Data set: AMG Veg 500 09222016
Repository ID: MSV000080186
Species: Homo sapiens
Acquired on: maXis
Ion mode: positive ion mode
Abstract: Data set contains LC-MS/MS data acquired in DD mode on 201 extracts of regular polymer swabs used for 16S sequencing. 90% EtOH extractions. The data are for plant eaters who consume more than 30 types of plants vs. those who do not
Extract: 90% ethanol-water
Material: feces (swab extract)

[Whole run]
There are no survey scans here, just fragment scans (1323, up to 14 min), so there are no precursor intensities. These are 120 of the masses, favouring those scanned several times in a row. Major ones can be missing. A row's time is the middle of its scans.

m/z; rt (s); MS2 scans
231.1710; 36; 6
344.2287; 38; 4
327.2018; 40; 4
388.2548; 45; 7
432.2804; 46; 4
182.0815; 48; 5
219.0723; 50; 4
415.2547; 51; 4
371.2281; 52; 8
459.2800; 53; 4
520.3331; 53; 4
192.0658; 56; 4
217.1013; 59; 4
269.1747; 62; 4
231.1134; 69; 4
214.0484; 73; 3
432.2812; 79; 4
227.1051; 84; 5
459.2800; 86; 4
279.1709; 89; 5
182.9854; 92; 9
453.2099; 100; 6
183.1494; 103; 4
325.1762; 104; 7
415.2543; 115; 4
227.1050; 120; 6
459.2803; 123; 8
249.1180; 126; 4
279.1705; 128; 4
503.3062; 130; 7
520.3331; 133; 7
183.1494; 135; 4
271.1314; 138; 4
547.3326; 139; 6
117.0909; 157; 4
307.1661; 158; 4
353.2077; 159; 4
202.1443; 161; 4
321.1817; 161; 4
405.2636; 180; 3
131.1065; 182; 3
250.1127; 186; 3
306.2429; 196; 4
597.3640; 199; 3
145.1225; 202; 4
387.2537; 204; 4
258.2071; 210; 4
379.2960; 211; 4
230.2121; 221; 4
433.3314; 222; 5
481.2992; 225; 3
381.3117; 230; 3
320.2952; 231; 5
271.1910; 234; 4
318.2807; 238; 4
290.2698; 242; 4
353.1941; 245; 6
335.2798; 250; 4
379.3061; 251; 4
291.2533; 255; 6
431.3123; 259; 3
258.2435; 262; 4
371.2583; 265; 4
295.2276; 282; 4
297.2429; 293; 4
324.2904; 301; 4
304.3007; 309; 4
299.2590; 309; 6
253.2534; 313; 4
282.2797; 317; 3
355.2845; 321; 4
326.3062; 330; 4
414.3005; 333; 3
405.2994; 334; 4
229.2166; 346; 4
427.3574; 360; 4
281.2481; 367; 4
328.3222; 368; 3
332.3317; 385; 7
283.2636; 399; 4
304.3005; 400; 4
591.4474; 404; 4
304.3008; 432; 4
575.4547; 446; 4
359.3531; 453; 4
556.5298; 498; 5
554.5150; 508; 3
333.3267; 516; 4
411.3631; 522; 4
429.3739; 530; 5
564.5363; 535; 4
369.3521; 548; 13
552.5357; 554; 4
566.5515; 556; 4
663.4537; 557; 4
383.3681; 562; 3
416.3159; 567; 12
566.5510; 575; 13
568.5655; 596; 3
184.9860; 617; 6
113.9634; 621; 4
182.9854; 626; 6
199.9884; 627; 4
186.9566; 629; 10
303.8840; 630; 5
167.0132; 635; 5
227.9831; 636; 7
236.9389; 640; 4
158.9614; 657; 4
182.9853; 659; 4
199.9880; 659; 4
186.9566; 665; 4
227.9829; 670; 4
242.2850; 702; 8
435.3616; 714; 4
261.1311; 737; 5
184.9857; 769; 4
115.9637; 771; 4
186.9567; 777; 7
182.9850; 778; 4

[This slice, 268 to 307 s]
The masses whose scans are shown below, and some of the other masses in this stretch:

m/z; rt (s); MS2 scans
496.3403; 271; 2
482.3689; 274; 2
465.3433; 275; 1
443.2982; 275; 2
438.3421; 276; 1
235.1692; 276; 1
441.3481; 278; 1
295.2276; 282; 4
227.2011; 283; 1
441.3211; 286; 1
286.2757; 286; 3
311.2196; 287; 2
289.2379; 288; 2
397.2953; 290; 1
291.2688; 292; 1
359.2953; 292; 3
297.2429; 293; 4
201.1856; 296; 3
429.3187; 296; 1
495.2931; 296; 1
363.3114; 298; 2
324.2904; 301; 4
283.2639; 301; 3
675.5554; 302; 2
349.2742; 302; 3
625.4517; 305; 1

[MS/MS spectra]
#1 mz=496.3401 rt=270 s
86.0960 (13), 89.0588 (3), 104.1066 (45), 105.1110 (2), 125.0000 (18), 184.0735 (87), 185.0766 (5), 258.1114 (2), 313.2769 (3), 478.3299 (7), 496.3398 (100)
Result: Lipid: LPC 16:0 (C24H50NO7P, [M+H]+). The spectrum gives chain length, not branching or attachment site.
Peaks:
  86.0960: C5H12N+
  104.1066: C5H14NO+
  125.0000: C2H6O4P+
  184.0735: C5H15NO4P+
  478.3299: C24H49NO6P+ loss of H2O
  496.3398: precursor

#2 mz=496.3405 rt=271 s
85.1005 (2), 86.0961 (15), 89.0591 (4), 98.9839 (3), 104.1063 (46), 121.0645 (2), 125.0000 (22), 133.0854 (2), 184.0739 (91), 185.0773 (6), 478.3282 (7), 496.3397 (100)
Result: [M+H]+ of LPC 16:0, C24H50NO7P (rule-based lipid annotation).
Peaks:
  86.0961: C5H12N+
  104.1063: C5H14NO+
  125.0000: C2H6O4P+
  184.0739: C5H15NO4P+
  478.3282: C24H49NO6P+ loss of H2O
  496.3397: precursor

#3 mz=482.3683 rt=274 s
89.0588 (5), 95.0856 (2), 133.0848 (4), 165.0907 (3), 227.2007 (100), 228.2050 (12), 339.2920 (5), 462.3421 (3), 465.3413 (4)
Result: Likely CCCCCCCCCCCC(=O)OCCOCCOCCOCCOCCOCCO or a close isomer (C24H48O8, [M+NH4]+).
Peaks:
  89.0588: C4H9O2+
  227.2007: C14H27O2+
  465.3413: C24H49O8+ loss of NH3

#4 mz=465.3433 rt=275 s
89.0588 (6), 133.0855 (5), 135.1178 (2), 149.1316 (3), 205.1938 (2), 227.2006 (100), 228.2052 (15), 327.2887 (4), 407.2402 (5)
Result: Elutes with scan 3, and the two masses fit one molecule, C24H48O8, as [M+NH4]+ there and [M+H]+ here. The ion is then C24H49O8+.
Peaks:
  89.0588: C4H9O2+
  133.0855: C6H13O3+
  227.2006: C14H27O2+
  327.2887: C20H39O3+

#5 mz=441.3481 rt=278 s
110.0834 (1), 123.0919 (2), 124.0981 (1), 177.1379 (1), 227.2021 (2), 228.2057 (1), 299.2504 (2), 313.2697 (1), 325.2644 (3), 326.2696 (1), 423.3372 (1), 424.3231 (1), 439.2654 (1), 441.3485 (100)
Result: Neutral losses: H2O to 423.3372. Small ions: 123.0919 C7H11N2+. No formula scored well. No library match.

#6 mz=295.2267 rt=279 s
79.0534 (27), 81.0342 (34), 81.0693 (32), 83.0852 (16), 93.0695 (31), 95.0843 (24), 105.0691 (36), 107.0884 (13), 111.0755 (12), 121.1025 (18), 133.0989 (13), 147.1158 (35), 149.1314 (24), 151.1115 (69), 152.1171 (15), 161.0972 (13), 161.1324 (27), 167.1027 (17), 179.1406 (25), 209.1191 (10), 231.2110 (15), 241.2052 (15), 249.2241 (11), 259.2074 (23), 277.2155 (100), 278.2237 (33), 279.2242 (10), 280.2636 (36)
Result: The ion is C18H31O3+.
Peaks:
  79.0534: C6H7+
  81.0342: C5H5O+
  81.0693: C6H9+
  83.0852: C6H11+
  93.0695: C7H9+
  105.0691: C8H9+
  147.1158: C11H15+
  149.1314: C11H17+
  151.1115: C10H15O+
  161.1324: C12H17+
  231.2110: C17H27+ loss of CH2O2 + H2O
  277.2155: C18H29O2+ loss of H2O
  278.2237: C18H30O2+•

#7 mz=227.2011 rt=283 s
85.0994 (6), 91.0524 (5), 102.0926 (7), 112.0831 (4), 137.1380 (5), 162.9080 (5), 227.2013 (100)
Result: Tentative composition C14H27O2+. This scan alone may not settle the call.

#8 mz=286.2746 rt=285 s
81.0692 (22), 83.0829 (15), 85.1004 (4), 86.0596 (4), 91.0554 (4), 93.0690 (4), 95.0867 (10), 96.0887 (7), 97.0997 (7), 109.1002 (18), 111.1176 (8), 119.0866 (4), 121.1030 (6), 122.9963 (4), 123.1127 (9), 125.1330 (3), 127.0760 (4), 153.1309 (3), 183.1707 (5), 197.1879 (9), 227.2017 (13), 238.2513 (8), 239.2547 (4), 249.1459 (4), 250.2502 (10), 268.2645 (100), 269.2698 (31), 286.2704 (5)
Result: C17H36NO2+; most likely C17H35NO2 as [M+H]+. No structure assigned.
Possible structures for C17H35NO2 [M+H]+ (probability):
  13-hydroxyheptadecanamide, CCCCC(O)CCCCCCCCCCCC(N)=O: 0.04
  11-hydroxyheptadecanamide, CCCCCCC(O)CCCCCCCCCC(N)=O: 0.03
  9-hydroxyheptadecanamide, CCCCCCCCC(O)CCCCCCCC(N)=O: 0.03
  other: 0.90
Peaks:
  81.0692: C6H9+
  85.1004: C6H13+
  109.1002: C8H13+
  111.1176: C8H15+
  268.2645: C17H34NO+ loss of H2O
  286.2704: precursor

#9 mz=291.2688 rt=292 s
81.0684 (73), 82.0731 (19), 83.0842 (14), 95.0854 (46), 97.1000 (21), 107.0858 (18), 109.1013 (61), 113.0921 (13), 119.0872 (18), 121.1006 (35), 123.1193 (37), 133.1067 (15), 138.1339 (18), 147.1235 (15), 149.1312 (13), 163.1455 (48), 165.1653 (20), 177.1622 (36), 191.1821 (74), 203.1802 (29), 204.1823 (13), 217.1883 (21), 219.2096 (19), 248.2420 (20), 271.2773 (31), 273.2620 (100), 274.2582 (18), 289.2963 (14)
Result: The ion is C20H35O+. Some main peaks are unassigned, so the spectrum may be mixed.

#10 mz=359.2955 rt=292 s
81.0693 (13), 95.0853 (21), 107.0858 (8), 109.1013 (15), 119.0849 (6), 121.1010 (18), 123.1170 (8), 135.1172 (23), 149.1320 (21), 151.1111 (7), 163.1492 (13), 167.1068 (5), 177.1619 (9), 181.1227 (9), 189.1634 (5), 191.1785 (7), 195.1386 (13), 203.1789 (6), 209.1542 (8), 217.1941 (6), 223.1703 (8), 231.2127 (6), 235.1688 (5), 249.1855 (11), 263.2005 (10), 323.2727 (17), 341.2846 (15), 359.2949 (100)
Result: Lithocholic acid, C24H40O3, [M+H-H2O]+, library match (level 2). SMILES CC(CCC(=O)O)C1CCC2C3CCC4CC(O)CCC4(C)C3CCC12C.
Peaks:
  81.0693: C6H9+
  95.0853: C7H11+
  107.0858: C8H11+
  109.1013: C8H13+
  121.1010: C9H13+
  123.1170: C9H15+
  135.1172: C10H15+
  149.1320: C11H17+
  151.1111: C10H15O+
  167.1068: C10H15O2+
  181.1227: C11H17O2+
  189.1634: C14H21+
  191.1785: C14H23+
  195.1386: C12H19O2+
  203.1789: C15H23+
  209.1542: C13H21O2+
  217.1941: C16H25+
  235.1688: C15H23O2+
  249.1855: C16H25O2+
  263.2005: C17H27O2+ loss of C7H12
  323.2727: C24H35+ loss of 2 H2O
  341.2846: C24H37O+ loss of H2O
  359.2949: precursor

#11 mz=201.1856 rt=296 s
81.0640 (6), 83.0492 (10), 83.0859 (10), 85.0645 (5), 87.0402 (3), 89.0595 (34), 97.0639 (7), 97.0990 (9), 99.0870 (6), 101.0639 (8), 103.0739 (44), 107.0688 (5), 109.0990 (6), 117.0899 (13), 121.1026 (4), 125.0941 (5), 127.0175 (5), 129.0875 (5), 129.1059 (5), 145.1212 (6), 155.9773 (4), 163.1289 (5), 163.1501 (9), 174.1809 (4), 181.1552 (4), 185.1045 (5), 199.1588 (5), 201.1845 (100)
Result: The ion is C12H25O2+. This scan alone may not settle the call.

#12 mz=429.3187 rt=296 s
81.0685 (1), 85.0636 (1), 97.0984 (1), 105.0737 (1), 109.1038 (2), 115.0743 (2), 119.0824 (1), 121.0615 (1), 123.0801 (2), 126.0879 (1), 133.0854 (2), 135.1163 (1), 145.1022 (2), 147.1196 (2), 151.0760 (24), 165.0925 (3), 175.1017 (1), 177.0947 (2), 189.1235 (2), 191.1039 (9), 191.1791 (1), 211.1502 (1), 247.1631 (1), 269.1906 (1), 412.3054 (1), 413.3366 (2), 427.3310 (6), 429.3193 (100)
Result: [M+Na]+ of C22H46O6; a weak lead is Laureth-5, CCCCCCCCCCCCOCCOCCOCCOCCOCCO or something close to it. This ion alone may not settle the call.
Peaks:
  115.0743: C6H11O2+
  123.0801: C8H11O+
  135.1163: C10H15+
  151.0760: C9H11O2+
  191.1791: C14H23+
  429.3193: precursor

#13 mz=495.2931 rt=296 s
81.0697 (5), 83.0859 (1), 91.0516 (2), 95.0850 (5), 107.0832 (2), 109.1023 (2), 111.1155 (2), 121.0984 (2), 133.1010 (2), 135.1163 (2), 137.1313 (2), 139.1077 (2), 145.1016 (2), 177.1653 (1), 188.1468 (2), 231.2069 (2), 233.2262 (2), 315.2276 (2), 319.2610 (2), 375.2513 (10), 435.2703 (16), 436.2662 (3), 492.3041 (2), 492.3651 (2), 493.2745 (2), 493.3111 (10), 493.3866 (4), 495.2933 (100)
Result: Tentative composition C25H44NaO8+.
Peaks:
  81.0697: C6H9+
  83.0859: C6H11+
  95.0850: C7H11+
  133.1010: C10H13+
  135.1163: C10H15+
  145.1016: C11H13+
  233.2262: C17H29+
  319.2610: C19H36NaO2+
  435.2703: C23H40NaO6+ loss of C2H4O2
  495.2933: precursor

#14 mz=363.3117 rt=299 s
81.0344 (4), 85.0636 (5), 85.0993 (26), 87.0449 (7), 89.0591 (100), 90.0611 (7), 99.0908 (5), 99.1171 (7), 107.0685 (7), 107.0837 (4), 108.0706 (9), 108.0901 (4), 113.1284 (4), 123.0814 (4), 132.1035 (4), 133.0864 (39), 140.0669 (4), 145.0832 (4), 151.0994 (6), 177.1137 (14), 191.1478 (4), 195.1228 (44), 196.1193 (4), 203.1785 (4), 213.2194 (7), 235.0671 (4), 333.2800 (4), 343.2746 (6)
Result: [M+H]+ of C20H42O5; a weak lead is 3,6,9,12-Tetraoxatetracosan-1-ol, CCCCCCCCCCCCOCCOCCOCCOCCO or something close to it. This scan alone may not settle the call.
Possible structures for C20H42O5 [M+H]+ (probability):
  3,6,9,12-Tetraoxatetracosan-1-ol, CCCCCCCCCCCCOCCOCCOCCOCCO: 0.36
  2-[2-[2-[2-(3-methylundecoxy)ethoxy]ethoxy]ethoxy]ethanol, CCCCCCCCC(C)CCOCCOCCOCCOCCO: 0.04
  2-[2-[2-[2-(3-ethyldecoxy)ethoxy]ethoxy]ethoxy]ethanol, CCCCCCCC(CC)CCOCCOCCOCCOCCO: 0.04
  2-[2-[2-[2-(5-methylundecoxy)ethoxy]ethoxy]ethoxy]ethanol, CCCCCCC(C)CCCCOCCOCCOCCOCCO: 0.03
  2-[2-[2-[2-(2-methylundecoxy)ethoxy]ethoxy]ethoxy]ethanol, CCCCCCCCCC(C)COCCOCCOCCOCCO: 0.03
  other: 0.50
Peaks:
  81.0344: C5H5O+
  87.0449: C4H7O2+
  99.1171: C7H15+
  195.1228: C8H19O5+

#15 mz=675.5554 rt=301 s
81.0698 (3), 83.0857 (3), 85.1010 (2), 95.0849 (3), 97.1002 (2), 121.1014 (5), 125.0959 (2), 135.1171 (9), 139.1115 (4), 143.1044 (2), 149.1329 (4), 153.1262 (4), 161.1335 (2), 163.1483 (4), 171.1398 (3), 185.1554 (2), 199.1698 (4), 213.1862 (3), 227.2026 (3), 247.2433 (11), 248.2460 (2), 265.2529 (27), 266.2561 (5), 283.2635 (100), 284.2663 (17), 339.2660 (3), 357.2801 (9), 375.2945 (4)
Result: Small ions: 135.1171 C10H15+, 121.1014 C9H13+. No formula scored well. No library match.

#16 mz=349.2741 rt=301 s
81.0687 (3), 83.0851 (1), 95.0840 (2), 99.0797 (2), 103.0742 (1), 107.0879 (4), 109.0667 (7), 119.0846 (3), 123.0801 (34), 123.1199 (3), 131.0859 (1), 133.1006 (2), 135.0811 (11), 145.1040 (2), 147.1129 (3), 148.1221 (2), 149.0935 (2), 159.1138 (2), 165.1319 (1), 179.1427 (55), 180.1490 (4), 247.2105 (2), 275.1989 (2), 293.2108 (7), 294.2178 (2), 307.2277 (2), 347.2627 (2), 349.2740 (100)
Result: Tentative composition C22H37O3+.
Possible structures for C22H36O3 [M+H]+ (probability):
  12,15-Epoxy-13,14-dimethyleicosa-10,12,14-trienoic acid, CCCCCc1oc(C=CCCCCCCCCC(=O)O)c(C)c1C: 0.39
  C=CCC1(C(C)C)CCC(C)(C(O)CC(=O)C(C)=CCCC(=C)C)O1: 0.03
  other: 0.58
Peaks:
  119.0846: C9H11+
  123.0801: C8H11O+
  135.0811: C9H11O+
  179.1427: C12H19O+
  293.2108: C18H29O3+ loss of C4H8
  349.2740: precursor

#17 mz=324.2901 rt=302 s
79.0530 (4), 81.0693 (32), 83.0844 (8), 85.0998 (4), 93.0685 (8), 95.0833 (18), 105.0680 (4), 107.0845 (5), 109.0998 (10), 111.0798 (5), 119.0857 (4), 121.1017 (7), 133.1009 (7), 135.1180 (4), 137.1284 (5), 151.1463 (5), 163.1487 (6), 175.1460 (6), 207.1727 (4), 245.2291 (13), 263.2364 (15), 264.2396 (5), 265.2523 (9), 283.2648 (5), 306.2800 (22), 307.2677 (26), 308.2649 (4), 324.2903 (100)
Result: The ion is C20H38NO2+. This scan alone may not settle the call.

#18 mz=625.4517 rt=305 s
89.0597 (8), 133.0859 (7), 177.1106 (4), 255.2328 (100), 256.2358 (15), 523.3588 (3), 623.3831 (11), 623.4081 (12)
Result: Small ions: 133.0859 C6H13O3+, 89.0597 C4H9O2+. No formula scored well. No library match.

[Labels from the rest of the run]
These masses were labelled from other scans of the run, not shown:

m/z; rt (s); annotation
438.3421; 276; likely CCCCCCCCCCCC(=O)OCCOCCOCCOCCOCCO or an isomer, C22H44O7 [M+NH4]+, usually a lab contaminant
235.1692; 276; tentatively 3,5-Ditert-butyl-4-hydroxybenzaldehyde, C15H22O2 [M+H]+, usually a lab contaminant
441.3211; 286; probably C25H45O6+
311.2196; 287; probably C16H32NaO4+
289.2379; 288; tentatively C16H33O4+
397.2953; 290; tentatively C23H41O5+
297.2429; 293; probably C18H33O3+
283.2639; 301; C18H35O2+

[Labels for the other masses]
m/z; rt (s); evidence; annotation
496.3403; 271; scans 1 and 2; LPC 16:0, C24H50NO7P [M+H]+
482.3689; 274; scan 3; likely CCCCCCCCCCCC(=O)OCCOCCOCCOCCOCCOCCO or an isomer, C24H48O8 [M+NH4]+, usually a lab contaminant
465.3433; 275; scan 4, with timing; probably [M+H]+ of the molecule that gives 482.3689 (likely CCCCCCCCCCCC(=O)OCCOCCOCCOCCOCCOCCO or an isomer), usually a lab contaminant
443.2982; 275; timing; probably [M+Na]+ of the molecule that gives 438.3421 (likely CCCCCCCCCCCC(=O)OCCOCCOCCOCCOCCO or an isomer), usually a lab contaminant
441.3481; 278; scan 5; not assigned
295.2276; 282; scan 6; C18H31O3+
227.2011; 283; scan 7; tentatively C14H27O2+
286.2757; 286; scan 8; probably C17H35NO2 [M+H]+
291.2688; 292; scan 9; probably C20H35O+ (the spectrum may be mixed)
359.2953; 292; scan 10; putatively Lithocholic acid, C24H40O3 [M+H-H2O]+
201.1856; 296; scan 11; probably C12H25O2+
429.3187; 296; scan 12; tentatively Laureth-5 or an isomer, C22H46O6 [M+Na]+, usually a lab contaminant
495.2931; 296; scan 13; tentatively C25H44NaO8+
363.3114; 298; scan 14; tentatively 3,6,9,12-Tetraoxatetracosan-1-ol or an isomer, C20H42O5 [M+H]+, usually a lab contaminant
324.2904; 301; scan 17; probably C20H38NO2+
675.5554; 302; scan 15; not assigned
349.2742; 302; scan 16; tentatively C22H37O3+
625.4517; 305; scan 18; not assigned

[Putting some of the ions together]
- At 274 s, 2 masses probably come from one molecule, likely CCCCCCCCCCCC(=O)OCCOCCOCCOCCOCCOCCO or an isomer (C24H48O8), usually a lab contaminant: 482.3689 [M+NH4]+ and 465.3433 [M+H]+.
- At 276 s, 2 masses probably come from one molecule, likely CCCCCCCCCCCC(=O)OCCOCCOCCOCCOCCO or an isomer (C22H44O7), usually a lab contaminant: 438.3421 [M+NH4]+ and 443.2982 [M+Na]+.